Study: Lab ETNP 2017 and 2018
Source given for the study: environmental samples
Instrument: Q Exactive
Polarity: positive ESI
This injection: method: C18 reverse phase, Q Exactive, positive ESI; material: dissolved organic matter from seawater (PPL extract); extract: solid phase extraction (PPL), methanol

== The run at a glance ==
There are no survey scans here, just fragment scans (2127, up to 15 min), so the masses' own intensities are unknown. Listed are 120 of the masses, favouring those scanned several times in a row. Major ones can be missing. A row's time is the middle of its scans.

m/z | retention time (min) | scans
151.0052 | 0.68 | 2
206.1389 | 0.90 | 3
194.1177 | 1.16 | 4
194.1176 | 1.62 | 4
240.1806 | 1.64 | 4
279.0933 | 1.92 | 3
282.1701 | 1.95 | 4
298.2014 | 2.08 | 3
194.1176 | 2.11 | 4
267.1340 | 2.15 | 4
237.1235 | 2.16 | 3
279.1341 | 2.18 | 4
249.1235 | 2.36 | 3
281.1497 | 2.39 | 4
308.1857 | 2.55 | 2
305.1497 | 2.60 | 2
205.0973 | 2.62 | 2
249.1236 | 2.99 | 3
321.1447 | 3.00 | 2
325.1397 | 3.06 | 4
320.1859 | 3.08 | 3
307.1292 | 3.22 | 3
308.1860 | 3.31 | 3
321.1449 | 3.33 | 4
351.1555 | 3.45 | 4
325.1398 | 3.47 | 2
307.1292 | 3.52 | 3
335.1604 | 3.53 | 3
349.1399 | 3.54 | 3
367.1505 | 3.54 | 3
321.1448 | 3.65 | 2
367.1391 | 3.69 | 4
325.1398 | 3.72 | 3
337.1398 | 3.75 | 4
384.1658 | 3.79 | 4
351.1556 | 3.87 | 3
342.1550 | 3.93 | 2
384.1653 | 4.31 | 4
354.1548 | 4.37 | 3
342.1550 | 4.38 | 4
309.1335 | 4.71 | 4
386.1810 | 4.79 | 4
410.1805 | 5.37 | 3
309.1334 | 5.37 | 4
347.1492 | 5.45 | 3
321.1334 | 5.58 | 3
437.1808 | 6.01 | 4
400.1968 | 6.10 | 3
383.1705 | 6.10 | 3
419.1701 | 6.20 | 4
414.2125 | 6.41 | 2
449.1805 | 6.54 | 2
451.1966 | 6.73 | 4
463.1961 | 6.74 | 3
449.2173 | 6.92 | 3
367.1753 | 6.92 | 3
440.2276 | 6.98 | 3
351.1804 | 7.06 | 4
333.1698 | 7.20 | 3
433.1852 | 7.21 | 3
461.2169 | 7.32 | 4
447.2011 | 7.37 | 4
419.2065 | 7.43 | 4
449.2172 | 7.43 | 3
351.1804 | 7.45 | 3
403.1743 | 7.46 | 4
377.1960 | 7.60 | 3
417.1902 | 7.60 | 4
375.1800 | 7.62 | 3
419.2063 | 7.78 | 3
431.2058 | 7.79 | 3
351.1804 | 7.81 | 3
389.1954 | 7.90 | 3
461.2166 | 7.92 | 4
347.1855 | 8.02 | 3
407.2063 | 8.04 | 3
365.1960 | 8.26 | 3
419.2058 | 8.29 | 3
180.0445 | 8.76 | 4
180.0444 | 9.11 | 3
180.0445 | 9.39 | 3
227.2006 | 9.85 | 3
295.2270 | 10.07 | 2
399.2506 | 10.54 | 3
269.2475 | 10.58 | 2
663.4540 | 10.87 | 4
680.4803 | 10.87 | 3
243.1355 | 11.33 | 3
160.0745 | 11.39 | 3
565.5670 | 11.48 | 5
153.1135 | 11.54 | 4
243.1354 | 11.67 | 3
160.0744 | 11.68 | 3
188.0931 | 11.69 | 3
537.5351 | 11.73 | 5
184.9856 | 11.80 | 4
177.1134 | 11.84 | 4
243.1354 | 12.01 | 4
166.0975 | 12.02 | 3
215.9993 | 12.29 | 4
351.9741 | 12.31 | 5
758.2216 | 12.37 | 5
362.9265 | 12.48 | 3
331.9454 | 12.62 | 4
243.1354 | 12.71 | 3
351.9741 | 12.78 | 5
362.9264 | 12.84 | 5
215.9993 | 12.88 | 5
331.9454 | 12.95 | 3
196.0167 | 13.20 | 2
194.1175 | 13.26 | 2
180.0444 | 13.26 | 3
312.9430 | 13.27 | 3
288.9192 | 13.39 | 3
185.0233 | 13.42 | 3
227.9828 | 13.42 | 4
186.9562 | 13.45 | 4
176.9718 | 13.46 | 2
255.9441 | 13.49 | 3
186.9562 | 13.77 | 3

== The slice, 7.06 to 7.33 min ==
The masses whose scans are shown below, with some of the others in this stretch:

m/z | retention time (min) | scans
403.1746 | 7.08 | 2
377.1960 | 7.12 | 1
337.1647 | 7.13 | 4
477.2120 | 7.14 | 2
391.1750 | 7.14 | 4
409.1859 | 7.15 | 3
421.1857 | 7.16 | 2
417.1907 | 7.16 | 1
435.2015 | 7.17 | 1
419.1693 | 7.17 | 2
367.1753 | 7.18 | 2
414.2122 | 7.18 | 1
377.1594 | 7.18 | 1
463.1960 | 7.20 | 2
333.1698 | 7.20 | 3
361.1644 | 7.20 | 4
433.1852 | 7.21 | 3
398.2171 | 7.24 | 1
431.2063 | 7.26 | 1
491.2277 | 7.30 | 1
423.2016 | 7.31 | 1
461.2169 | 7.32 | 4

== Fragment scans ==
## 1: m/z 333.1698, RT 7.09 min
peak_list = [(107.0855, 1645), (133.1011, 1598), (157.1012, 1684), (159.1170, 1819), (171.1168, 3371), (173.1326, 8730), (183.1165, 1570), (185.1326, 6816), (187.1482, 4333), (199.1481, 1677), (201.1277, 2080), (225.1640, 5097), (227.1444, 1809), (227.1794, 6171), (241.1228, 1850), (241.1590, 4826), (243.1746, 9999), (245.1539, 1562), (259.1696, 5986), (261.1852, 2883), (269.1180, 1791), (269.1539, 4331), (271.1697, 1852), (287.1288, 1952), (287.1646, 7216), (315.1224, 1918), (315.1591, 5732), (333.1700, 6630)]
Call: Composition C19H25O5+; not identified further.
Annotated peaks: m/z 333.1700 precursor; m/z 315.1591 C19H23O4+ (H2O lost); m/z 287.1646 C18H23O3+ (CH2O2 lost); m/z 287.1288 C17H19O4+ (C2H6O lost); m/z 271.1697 C18H23O2+ (CH2O3 lost); m/z 269.1539 C18H21O2+ (CH2O2 + H2O lost); m/z 269.1180 C17H17O3+; m/z 261.1852 C17H25O2+ (C2O3 lost); m/z 259.1696 C17H23O2+ (C2H2O3 lost); m/z 245.1539 C16H21O2+ (C3H4O3 lost); m/z 243.1746 C17H23O+ (C2H2O4 lost); m/z 241.1590 C17H21O+ (C2H4O4 lost); m/z 241.1228 C16H17O2+ (C3H8O3 lost); m/z 227.1794 C17H23+; m/z 225.1640 C17H21+; m/z 201.1277 C14H17O+; m/z 199.1481 C15H19+; m/z 187.1482 C14H19+; m/z 185.1326 C14H17+; m/z 183.1165 C14H15+; m/z 173.1326 C13H17+; m/z 171.1168 C13H15+; m/z 159.1170 C12H15+; m/z 157.1012 C12H13+; m/z 133.1011 C10H13+; m/z 107.0855 C8H11+

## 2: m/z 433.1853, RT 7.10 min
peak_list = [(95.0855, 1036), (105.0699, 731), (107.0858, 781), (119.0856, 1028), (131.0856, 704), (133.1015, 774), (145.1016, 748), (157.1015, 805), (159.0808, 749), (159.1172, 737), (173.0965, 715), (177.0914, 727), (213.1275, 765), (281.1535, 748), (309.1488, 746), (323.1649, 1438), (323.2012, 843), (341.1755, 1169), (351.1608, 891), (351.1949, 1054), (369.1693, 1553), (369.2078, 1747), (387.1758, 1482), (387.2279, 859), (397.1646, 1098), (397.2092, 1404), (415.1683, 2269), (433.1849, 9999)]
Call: Ion C23H29O8+, likely [M+H]+ of C23H28O8; structure open.
Annotated peaks: m/z 433.1849 precursor; m/z 397.1646 C23H25O6+ (2 H2O lost); m/z 369.1693 C22H25O5+ (CH2O2 + H2O lost); m/z 341.1755 C21H25O4+ (C2H4O4 lost); m/z 323.1649 C21H23O3+; m/z 309.1488 C20H21O3+; m/z 281.1535 C19H21O2+; m/z 213.1275 C15H17O+; m/z 177.0914 C11H13O2+; m/z 173.0965 C12H13O+; m/z 159.1172 C12H15+; m/z 159.0808 C11H11O+; m/z 157.1015 C12H13+; m/z 145.1016 C11H13+; m/z 133.1015 C10H13+; m/z 131.0856 C10H11+; m/z 119.0856 C9H11+; m/z 107.0858 C8H11+; m/z 105.0699 C8H9+; m/z 95.0855 C7H11+

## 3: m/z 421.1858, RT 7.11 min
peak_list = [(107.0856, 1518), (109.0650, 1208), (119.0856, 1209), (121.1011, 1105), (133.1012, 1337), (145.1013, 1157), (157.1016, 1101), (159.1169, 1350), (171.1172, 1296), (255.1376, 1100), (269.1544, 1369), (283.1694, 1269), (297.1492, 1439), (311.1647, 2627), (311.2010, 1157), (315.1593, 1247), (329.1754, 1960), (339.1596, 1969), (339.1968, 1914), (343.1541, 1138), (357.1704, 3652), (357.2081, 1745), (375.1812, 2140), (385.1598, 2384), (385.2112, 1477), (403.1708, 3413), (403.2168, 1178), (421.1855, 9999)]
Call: Ion C22H29O8+, likely [M+H]+ of C22H28O8; structure open.
Possible structures for C22H28O8 [M+H]+ (probability): CC1CC12C(=O)C1=C(C(=O)C2O)C2(C)CCCC(C)(CC(=O)O)C2C(O)C1OC=O 0.10; none of these 0.90
Annotated peaks: m/z 421.1855 precursor; m/z 375.1812 C21H27O6+ (CH2O2 lost); m/z 357.1704 C21H25O5+ (CH2O2 + H2O lost); m/z 343.1541 C20H23O5+ (C2H6O3 lost); m/z 339.1596 C21H23O4+; m/z 329.1754 C20H25O4+ (C2H4O4 lost); m/z 315.1593 C19H23O4+; m/z 311.1647 C20H23O3+; m/z 297.1492 C19H21O3+; m/z 283.1694 C19H23O2+; m/z 269.1544 C18H21O2+; m/z 255.1376 C17H19O2+; m/z 171.1172 C13H15+; m/z 159.1169 C12H15+; m/z 157.1016 C12H13+; m/z 145.1013 C11H13+; m/z 133.1012 C10H13+; m/z 121.1011 C9H13+; m/z 119.0856 C9H11+; m/z 109.0650 C7H9O+; m/z 107.0856 C8H11+

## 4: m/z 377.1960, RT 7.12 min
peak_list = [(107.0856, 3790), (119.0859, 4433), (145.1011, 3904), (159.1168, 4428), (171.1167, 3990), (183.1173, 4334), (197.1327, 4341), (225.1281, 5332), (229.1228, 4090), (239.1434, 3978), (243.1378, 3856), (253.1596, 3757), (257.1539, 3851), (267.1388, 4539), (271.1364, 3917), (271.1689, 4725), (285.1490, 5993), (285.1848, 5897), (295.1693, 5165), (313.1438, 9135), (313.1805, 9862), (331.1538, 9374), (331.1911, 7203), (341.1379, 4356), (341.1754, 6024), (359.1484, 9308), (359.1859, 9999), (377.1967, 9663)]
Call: Composition C21H29O6+; not identified further.
Annotated peaks: m/z 377.1967 precursor; m/z 359.1859 C21H27O5+ (H2O lost); m/z 341.1754 C21H25O4+ (2 H2O lost); m/z 331.1911 C20H27O4+ (CH2O2 lost); m/z 331.1538 C19H23O5+ (C2H6O lost); m/z 313.1805 C20H25O3+ (CH2O2 + H2O lost); m/z 313.1438 C19H21O4+; m/z 295.1693 C20H23O2+; m/z 285.1848 C19H25O2+ (C2H4O4 lost); m/z 285.1490 C18H21O3+ (C3H8O3 lost); m/z 271.1689 C18H23O2+; m/z 267.1388 C18H19O2+; m/z 257.1539 C17H21O2+; m/z 253.1596 C18H21O+; m/z 243.1378 C16H19O2+; m/z 239.1434 C17H19O+; m/z 229.1228 C15H17O2+; m/z 225.1281 C16H17O+; m/z 197.1327 C15H17+; m/z 183.1173 C14H15+; m/z 171.1167 C13H15+; m/z 159.1168 C12H15+; m/z 145.1011 C11H13+; m/z 119.0859 C9H11+; m/z 107.0856 C8H11+

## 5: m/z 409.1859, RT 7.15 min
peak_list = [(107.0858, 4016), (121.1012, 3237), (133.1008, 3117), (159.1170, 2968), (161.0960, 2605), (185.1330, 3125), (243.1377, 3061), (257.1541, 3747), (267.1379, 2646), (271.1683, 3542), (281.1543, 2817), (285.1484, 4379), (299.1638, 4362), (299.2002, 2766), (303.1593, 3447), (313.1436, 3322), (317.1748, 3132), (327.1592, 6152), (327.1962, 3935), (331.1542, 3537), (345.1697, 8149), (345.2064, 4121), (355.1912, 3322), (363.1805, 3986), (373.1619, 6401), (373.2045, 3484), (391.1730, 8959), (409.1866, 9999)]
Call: Ion C21H29O8+, likely [M+H]+ of C21H28O8; structure open. Class: Prenol lipids.
Annotated peaks: m/z 409.1866 precursor; m/z 363.1805 C20H27O6+ (CH2O2 lost); m/z 345.1697 C20H25O5+ (CH2O2 + H2O lost); m/z 331.1542 C19H23O5+ (C2H6O3 lost); m/z 327.1592 C20H23O4+; m/z 317.1748 C19H25O4+ (C2H4O4 lost); m/z 313.1436 C19H21O4+; m/z 303.1593 C18H23O4+; m/z 299.1638 C19H23O3+; m/z 285.1484 C18H21O3+; m/z 281.1543 C19H21O2+; m/z 267.1379 C18H19O2+; m/z 257.1541 C17H21O2+; m/z 243.1377 C16H19O2+; m/z 185.1330 C14H17+; m/z 161.0960 C11H13O+; m/z 159.1170 C12H15+; m/z 133.1008 C10H13+; m/z 121.1012 C9H13+; m/z 107.0858 C8H11+

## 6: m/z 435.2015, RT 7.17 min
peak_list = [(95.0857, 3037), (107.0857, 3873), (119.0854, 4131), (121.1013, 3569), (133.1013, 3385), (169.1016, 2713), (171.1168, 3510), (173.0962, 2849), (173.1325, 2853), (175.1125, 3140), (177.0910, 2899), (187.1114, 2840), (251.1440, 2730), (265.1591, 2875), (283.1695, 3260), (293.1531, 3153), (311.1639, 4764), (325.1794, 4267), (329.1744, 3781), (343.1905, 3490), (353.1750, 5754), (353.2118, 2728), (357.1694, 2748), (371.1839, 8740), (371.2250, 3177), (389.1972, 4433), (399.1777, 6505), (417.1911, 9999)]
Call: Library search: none. No formula scored well. Precursor loses H2O to 417.1911, CH2O2 to 389.1972. Small ions: 173.1325 C13H17+, 171.1168 C13H15+, 169.1016 C13H13+, 133.1013 C10H13+, 121.1013 C9H13+, 119.0854 C9H11+, 107.0857 C8H11+, 95.0857 C7H11+.

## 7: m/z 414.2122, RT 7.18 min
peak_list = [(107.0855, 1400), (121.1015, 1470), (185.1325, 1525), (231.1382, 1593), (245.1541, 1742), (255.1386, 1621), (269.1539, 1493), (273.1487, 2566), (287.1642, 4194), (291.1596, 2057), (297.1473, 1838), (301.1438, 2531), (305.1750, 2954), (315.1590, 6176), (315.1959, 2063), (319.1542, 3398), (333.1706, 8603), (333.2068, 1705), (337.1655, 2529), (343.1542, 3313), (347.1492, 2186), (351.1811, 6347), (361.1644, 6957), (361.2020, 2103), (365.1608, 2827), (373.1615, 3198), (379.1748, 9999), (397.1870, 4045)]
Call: Ion C20H32NO8+, likely [M+NH4]+ of C20H28O8; structure open.
Annotated peaks: m/z 397.1870 C20H29O8+ (NH3 lost); m/z 379.1748 C20H27O7+ (H2O + NH3 lost); m/z 365.1608 C19H25O7+; m/z 361.1644 C20H25O6+ (2 H2O + NH3 lost); m/z 351.1811 C19H27O6+ (CH5NO2 lost); m/z 347.1492 C19H23O6+; m/z 343.1542 C20H23O5+; m/z 337.1655 C18H25O6+ (C2H7NO2 lost); m/z 333.1706 C19H25O5+; m/z 319.1542 C18H23O5+; m/z 315.1590 C19H23O4+; m/z 305.1750 C18H25O4+; m/z 301.1438 C18H21O4+; m/z 291.1596 C17H23O4+; m/z 287.1642 C18H23O3+; m/z 273.1487 C17H21O3+; m/z 269.1539 C18H21O2+; m/z 255.1386 C17H19O2+; m/z 245.1541 C16H21O2+; m/z 231.1382 C15H19O2+; m/z 185.1325 C14H17+; m/z 121.1015 C9H13+; m/z 107.0855 C8H11+

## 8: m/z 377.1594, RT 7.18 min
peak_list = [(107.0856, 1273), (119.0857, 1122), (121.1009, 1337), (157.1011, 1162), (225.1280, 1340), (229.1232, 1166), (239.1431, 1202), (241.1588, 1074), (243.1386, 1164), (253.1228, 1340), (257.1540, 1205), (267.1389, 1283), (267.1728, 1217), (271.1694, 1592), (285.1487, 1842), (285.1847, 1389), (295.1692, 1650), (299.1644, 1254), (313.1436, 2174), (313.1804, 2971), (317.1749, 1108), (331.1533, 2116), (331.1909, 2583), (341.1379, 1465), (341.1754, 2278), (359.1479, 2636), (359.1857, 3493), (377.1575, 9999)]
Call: Composition C20H25O7+; not identified further.
Annotated peaks: m/z 377.1575 precursor; m/z 341.1379 C20H21O5+ (2 H2O lost); m/z 331.1533 C19H23O5+ (CH2O2 lost); m/z 313.1436 C19H21O4+ (CH2O2 + H2O lost); m/z 299.1644 C19H23O3+ (CH2O4 lost); m/z 285.1487 C18H21O3+ (C2H4O4 lost); m/z 271.1694 C18H23O2+; m/z 267.1389 C18H19O2+; m/z 257.1540 C17H21O2+; m/z 253.1228 C17H17O2+; m/z 243.1386 C16H19O2+; m/z 241.1588 C17H21O+; m/z 239.1431 C17H19O+; m/z 229.1232 C15H17O2+; m/z 225.1280 C16H17O+; m/z 157.1011 C12H13+; m/z 121.1009 C9H13+; m/z 119.0857 C9H11+; m/z 107.0856 C8H11+

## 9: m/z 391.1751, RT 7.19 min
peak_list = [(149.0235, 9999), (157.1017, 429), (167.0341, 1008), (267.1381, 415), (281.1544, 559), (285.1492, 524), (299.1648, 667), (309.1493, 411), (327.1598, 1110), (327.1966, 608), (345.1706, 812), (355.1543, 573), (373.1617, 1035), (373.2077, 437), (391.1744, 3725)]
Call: Composition C21H27O7+; not identified further.
Annotated peaks: m/z 391.1744 precursor; m/z 355.1543 C21H23O5+ (2 H2O lost); m/z 345.1706 C20H25O5+ (CH2O2 lost); m/z 327.1598 C20H23O4+ (CH2O2 + H2O lost); m/z 309.1493 C20H21O3+; m/z 299.1648 C19H23O3+ (C2H4O4 lost); m/z 285.1492 C18H21O3+; m/z 281.1544 C19H21O2+; m/z 267.1381 C18H19O2+; m/z 167.0341 C8H7O4+; m/z 157.1017 C12H13+; m/z 149.0235 C8H5O3+

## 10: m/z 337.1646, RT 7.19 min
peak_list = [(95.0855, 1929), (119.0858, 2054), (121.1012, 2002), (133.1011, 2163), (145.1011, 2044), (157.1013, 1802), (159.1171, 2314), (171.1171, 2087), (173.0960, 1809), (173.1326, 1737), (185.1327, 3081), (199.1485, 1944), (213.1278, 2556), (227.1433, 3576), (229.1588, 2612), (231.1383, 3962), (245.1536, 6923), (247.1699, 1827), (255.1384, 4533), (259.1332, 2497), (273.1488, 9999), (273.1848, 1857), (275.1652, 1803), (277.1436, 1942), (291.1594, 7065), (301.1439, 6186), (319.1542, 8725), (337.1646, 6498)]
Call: Composition C18H25O6+; not identified further.
Annotated peaks: m/z 337.1646 precursor; m/z 319.1542 C18H23O5+ (H2O lost); m/z 301.1439 C18H21O4+ (2 H2O lost); m/z 291.1594 C17H23O4+ (CH2O2 lost); m/z 277.1436 C16H21O4+ (C2H4O2 lost); m/z 275.1652 C17H23O3+ (CH2O3 lost); m/z 273.1488 C17H21O3+ (CH2O2 + H2O lost); m/z 259.1332 C16H19O3+ (C2H6O3 lost); m/z 255.1384 C17H19O2+; m/z 247.1699 C16H23O2+ (C2H2O4 lost); m/z 245.1536 C16H21O2+ (C2H4O4 lost); m/z 231.1383 C15H19O2+; m/z 229.1588 C16H21O+; m/z 227.1433 C16H19O+; m/z 213.1278 C15H17O+; m/z 199.1485 C15H19+; m/z 185.1327 C14H17+; m/z 173.1326 C13H17+; m/z 173.0960 C12H13O+; m/z 171.1171 C13H15+; m/z 159.1171 C12H15+; m/z 157.1013 C12H13+; m/z 145.1011 C11H13+; m/z 133.1011 C10H13+; m/z 121.1012 C9H13+; m/z 119.0858 C9H11+; m/z 95.0855 C7H11+

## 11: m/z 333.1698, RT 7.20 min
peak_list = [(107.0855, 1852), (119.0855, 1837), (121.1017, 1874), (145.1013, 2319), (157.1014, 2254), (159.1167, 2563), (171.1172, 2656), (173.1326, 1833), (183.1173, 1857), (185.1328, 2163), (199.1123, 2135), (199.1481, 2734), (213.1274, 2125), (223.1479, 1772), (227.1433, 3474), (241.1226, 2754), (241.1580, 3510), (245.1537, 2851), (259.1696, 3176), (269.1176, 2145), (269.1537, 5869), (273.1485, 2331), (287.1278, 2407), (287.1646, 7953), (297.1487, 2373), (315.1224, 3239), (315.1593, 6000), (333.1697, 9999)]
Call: Composition C19H25O5+; not identified further.
Annotated peaks: m/z 333.1697 precursor; m/z 315.1593 C19H23O4+ (H2O lost); m/z 297.1487 C19H21O3+ (2 H2O lost); m/z 287.1646 C18H23O3+ (CH2O2 lost); m/z 287.1278 C17H19O4+ (C2H6O lost); m/z 273.1485 C17H21O3+ (C2H4O2 lost); m/z 269.1537 C18H21O2+ (CH2O2 + H2O lost); m/z 269.1176 C17H17O3+; m/z 259.1696 C17H23O2+ (C2H2O3 lost); m/z 245.1537 C16H21O2+ (C3H4O3 lost); m/z 241.1580 C17H21O+ (C2H4O4 lost); m/z 241.1226 C16H17O2+ (C3H8O3 lost); m/z 227.1433 C16H19O+; m/z 223.1479 C17H19+; m/z 213.1274 C15H17O+; m/z 199.1481 C15H19+; m/z 199.1123 C14H15O+; m/z 185.1328 C14H17+; m/z 183.1173 C14H15+; m/z 173.1326 C13H17+; m/z 171.1172 C13H15+; m/z 159.1167 C12H15+; m/z 157.1014 C12H13+; m/z 145.1013 C11H13+; m/z 121.1017 C9H13+; m/z 119.0855 C9H11+; m/z 107.0855 C8H11+

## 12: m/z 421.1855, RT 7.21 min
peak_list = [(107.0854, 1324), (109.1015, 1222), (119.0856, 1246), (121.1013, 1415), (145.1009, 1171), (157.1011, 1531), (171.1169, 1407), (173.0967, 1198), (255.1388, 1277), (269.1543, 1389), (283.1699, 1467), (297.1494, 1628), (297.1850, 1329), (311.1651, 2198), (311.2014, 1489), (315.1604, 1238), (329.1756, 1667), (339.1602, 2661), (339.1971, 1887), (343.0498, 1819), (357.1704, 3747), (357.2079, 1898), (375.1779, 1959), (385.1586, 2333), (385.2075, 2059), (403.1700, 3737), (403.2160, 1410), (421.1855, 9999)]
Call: Ion C22H29O8+, likely [M+H]+ of C22H28O8; structure open.
Possible structures for C22H28O8 [M+H]+ (probability): CC1CC12C(=O)C1=C(C(=O)C2O)C2(C)CCCC(C)(CC(=O)O)C2C(O)C1OC=O 0.10; none of these 0.90
Annotated peaks: m/z 421.1855 precursor; m/z 357.1704 C21H25O5+ (CH2O2 + H2O lost); m/z 339.1602 C21H23O4+; m/z 329.1756 C20H25O4+ (C2H4O4 lost); m/z 315.1604 C19H23O4+; m/z 311.1651 C20H23O3+; m/z 297.1850 C20H25O2+; m/z 297.1494 C19H21O3+; m/z 283.1699 C19H23O2+; m/z 269.1543 C18H21O2+; m/z 255.1388 C17H19O2+; m/z 173.0967 C12H13O+; m/z 171.1169 C13H15+; m/z 157.1011 C12H13+; m/z 145.1009 C11H13+; m/z 121.1013 C9H13+; m/z 119.0856 C9H11+; m/z 109.1015 C8H13+; m/z 107.0854 C8H11+

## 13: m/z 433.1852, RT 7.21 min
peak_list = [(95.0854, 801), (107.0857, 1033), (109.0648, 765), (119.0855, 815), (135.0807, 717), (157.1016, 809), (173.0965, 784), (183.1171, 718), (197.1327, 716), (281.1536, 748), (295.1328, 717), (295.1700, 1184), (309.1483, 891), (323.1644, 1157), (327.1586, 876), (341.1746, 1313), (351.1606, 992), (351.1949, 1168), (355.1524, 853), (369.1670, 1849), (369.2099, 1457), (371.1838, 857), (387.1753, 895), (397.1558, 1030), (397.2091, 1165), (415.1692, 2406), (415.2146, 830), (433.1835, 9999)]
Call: Ion C23H29O8+, likely [M+H]+ of C23H28O8; structure open.
Annotated peaks: m/z 433.1835 precursor; m/z 351.1606 C22H23O4+; m/z 341.1746 C21H25O4+ (C2H4O4 lost); m/z 327.1586 C20H23O4+; m/z 323.1644 C21H23O3+; m/z 309.1483 C20H21O3+; m/z 295.1700 C20H23O2+; m/z 295.1328 C19H19O3+; m/z 281.1536 C19H21O2+; m/z 197.1327 C15H17+; m/z 183.1171 C14H15+; m/z 173.0965 C12H13O+; m/z 157.1016 C12H13+; m/z 135.0807 C9H11O+; m/z 119.0855 C9H11+; m/z 109.0648 C7H9O+; m/z 107.0857 C8H11+; m/z 95.0854 C7H11+

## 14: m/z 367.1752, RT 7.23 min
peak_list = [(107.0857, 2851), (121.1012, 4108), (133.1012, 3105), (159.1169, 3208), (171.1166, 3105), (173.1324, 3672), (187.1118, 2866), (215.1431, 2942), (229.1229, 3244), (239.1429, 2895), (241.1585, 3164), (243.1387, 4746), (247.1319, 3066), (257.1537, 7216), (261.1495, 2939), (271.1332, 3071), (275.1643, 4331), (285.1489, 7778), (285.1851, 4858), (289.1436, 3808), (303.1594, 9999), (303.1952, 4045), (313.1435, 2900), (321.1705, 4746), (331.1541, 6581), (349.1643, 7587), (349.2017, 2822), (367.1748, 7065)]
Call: Composition C19H27O7+; not identified further.
Annotated peaks: m/z 367.1748 precursor; m/z 349.1643 C19H25O6+ (H2O lost); m/z 331.1541 C19H23O5+ (2 H2O lost); m/z 321.1705 C18H25O5+ (CH2O2 lost); m/z 313.1435 C19H21O4+ (3 H2O lost); m/z 303.1594 C18H23O4+ (CH2O2 + H2O lost); m/z 289.1436 C17H21O4+ (C2H6O3 lost); m/z 285.1489 C18H21O3+; m/z 275.1643 C17H23O3+ (C2H4O4 lost); m/z 271.1332 C17H19O3+; m/z 261.1495 C16H21O3+; m/z 257.1537 C17H21O2+; m/z 243.1387 C16H19O2+; m/z 241.1585 C17H21O+; m/z 239.1429 C17H19O+; m/z 229.1229 C15H17O2+; m/z 215.1431 C15H19O+; m/z 187.1118 C13H15O+; m/z 173.1324 C13H17+; m/z 171.1166 C13H15+; m/z 159.1169 C12H15+; m/z 133.1012 C10H13+; m/z 121.1012 C9H13+; m/z 107.0857 C8H11+

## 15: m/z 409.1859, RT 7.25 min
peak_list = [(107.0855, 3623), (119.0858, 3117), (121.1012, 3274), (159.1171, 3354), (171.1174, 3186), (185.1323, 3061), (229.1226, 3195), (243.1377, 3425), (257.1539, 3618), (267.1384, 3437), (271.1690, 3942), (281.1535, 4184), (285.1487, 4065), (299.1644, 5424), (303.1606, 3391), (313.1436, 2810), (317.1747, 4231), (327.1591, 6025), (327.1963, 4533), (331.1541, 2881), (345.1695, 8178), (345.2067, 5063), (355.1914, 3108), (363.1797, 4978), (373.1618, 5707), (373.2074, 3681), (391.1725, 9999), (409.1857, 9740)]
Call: Ion C21H29O8+, likely [M+H]+ of C21H28O8; structure open. Class: Prenol lipids.
Annotated peaks: m/z 409.1857 precursor; m/z 363.1797 C20H27O6+ (CH2O2 lost); m/z 345.1695 C20H25O5+ (CH2O2 + H2O lost); m/z 331.1541 C19H23O5+ (C2H6O3 lost); m/z 327.1591 C20H23O4+; m/z 317.1747 C19H25O4+ (C2H4O4 lost); m/z 313.1436 C19H21O4+; m/z 299.1644 C19H23O3+; m/z 285.1487 C18H21O3+; m/z 281.1535 C19H21O2+; m/z 271.1690 C18H23O2+; m/z 267.1384 C18H19O2+; m/z 257.1539 C17H21O2+; m/z 243.1377 C16H19O2+; m/z 229.1226 C15H17O2+; m/z 185.1323 C14H17+; m/z 171.1174 C13H15+; m/z 159.1171 C12H15+; m/z 121.1012 C9H13+; m/z 119.0858 C9H11+; m/z 107.0855 C8H11+

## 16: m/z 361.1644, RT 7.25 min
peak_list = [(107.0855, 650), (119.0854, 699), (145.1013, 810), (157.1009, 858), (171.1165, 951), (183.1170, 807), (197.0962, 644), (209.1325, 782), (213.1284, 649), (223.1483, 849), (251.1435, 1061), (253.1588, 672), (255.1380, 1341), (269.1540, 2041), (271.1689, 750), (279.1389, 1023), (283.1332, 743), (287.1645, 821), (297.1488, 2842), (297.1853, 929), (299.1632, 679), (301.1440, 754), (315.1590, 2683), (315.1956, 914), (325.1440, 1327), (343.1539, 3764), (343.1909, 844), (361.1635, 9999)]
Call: Composition C20H25O6+; not identified further.
Annotated peaks: m/z 361.1635 precursor; m/z 343.1539 C20H23O5+ (H2O lost); m/z 325.1440 C20H21O4+ (2 H2O lost); m/z 315.1590 C19H23O4+ (CH2O2 lost); m/z 301.1440 C18H21O4+ (C2H4O2 lost); m/z 297.1488 C19H21O3+ (CH2O2 + H2O lost); m/z 287.1645 C18H23O3+ (C2H2O3 lost); m/z 283.1332 C18H19O3+ (C2H6O3 lost); m/z 279.1389 C19H19O2+; m/z 271.1689 C18H23O2+ (C2H2O4 lost); m/z 269.1540 C18H21O2+ (C2H4O4 lost); m/z 255.1380 C17H19O2+; m/z 253.1588 C18H21O+; m/z 251.1435 C18H19O+; m/z 223.1483 C17H19+; m/z 213.1284 C15H17O+; m/z 209.1325 C16H17+; m/z 197.0962 C14H13O+; m/z 183.1170 C14H15+; m/z 171.1165 C13H15+; m/z 157.1009 C12H13+; m/z 145.1013 C11H13+; m/z 119.0854 C9H11+; m/z 107.0855 C8H11+

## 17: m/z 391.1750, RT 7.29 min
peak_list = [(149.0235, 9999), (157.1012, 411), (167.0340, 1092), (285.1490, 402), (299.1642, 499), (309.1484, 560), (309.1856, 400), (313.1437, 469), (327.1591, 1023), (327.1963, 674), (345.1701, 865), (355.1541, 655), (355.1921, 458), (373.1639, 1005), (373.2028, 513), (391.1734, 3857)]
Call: Composition C21H27O7+; not identified further.
Annotated peaks: m/z 391.1734 precursor; m/z 373.1639 C21H25O6+ (H2O lost); m/z 355.1541 C21H23O5+ (2 H2O lost); m/z 345.1701 C20H25O5+ (CH2O2 lost); m/z 327.1591 C20H23O4+ (CH2O2 + H2O lost); m/z 313.1437 C19H21O4+ (C2H6O3 lost); m/z 309.1484 C20H21O3+; m/z 299.1642 C19H23O3+ (C2H4O4 lost); m/z 285.1490 C18H21O3+; m/z 167.0340 C8H7O4+; m/z 157.1012 C12H13+; m/z 149.0235 C8H5O3+

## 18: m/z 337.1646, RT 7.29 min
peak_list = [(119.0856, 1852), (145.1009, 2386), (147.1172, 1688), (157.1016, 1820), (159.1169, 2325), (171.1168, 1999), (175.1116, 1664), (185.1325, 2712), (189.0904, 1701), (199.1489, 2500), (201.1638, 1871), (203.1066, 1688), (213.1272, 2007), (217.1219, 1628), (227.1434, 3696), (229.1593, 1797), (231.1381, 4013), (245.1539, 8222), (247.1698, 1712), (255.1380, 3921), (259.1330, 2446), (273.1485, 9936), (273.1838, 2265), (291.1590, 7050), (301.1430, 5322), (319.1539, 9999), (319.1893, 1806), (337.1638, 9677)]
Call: Ion C18H25O6+, likely [M+H]+ of C18H24O6; structure open.
Annotated peaks: m/z 337.1638 precursor; m/z 319.1539 C18H23O5+ (H2O lost); m/z 301.1430 C18H21O4+ (2 H2O lost); m/z 291.1590 C17H23O4+ (CH2O2 lost); m/z 273.1485 C17H21O3+ (CH2O2 + H2O lost); m/z 259.1330 C16H19O3+ (C2H6O3 lost); m/z 255.1380 C17H19O2+; m/z 247.1698 C16H23O2+ (C2H2O4 lost); m/z 245.1539 C16H21O2+ (C2H4O4 lost); m/z 231.1381 C15H19O2+; m/z 229.1593 C16H21O+; m/z 227.1434 C16H19O+; m/z 217.1219 C14H17O2+; m/z 213.1272 C15H17O+; m/z 203.1066 C13H15O2+; m/z 201.1638 C15H21+; m/z 199.1489 C15H19+; m/z 189.0904 C12H13O2+; m/z 185.1325 C14H17+; m/z 175.1116 C12H15O+; m/z 171.1168 C13H15+; m/z 159.1169 C12H15+; m/z 157.1016 C12H13+; m/z 147.1172 C11H15+; m/z 145.1009 C11H13+; m/z 119.0856 C9H11+

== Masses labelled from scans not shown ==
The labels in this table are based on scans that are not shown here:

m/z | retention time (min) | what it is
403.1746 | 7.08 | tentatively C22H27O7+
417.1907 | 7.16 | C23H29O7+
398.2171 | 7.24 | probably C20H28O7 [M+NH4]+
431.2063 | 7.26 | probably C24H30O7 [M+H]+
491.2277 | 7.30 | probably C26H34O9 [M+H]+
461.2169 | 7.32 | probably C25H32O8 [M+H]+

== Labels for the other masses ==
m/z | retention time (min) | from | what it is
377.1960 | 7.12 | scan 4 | C21H29O6+
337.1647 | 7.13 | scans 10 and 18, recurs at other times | probably C18H24O6 [M+H]+ (perhaps background, or a peak's tail)
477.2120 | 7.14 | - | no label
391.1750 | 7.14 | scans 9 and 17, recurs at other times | C21H27O7+ (perhaps background, or a peak's tail)
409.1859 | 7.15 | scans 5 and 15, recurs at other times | probably C21H28O8 [M+H]+ (perhaps background, or a peak's tail)
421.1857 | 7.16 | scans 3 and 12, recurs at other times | probably C22H28O8 [M+H]+ (perhaps background, or a peak's tail)
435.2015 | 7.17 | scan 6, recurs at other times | no label (perhaps background, or a peak's tail)
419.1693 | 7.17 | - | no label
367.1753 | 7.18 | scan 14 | C19H27O7+
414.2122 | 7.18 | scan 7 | probably C20H28O8 [M+NH4]+
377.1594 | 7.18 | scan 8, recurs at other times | C20H25O7+ (perhaps background, or a peak's tail)
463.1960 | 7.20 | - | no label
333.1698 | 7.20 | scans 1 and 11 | C19H25O5+
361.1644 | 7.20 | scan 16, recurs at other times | C20H25O6+ (perhaps background, or a peak's tail)
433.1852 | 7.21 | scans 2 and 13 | probably C23H28O8 [M+H]+
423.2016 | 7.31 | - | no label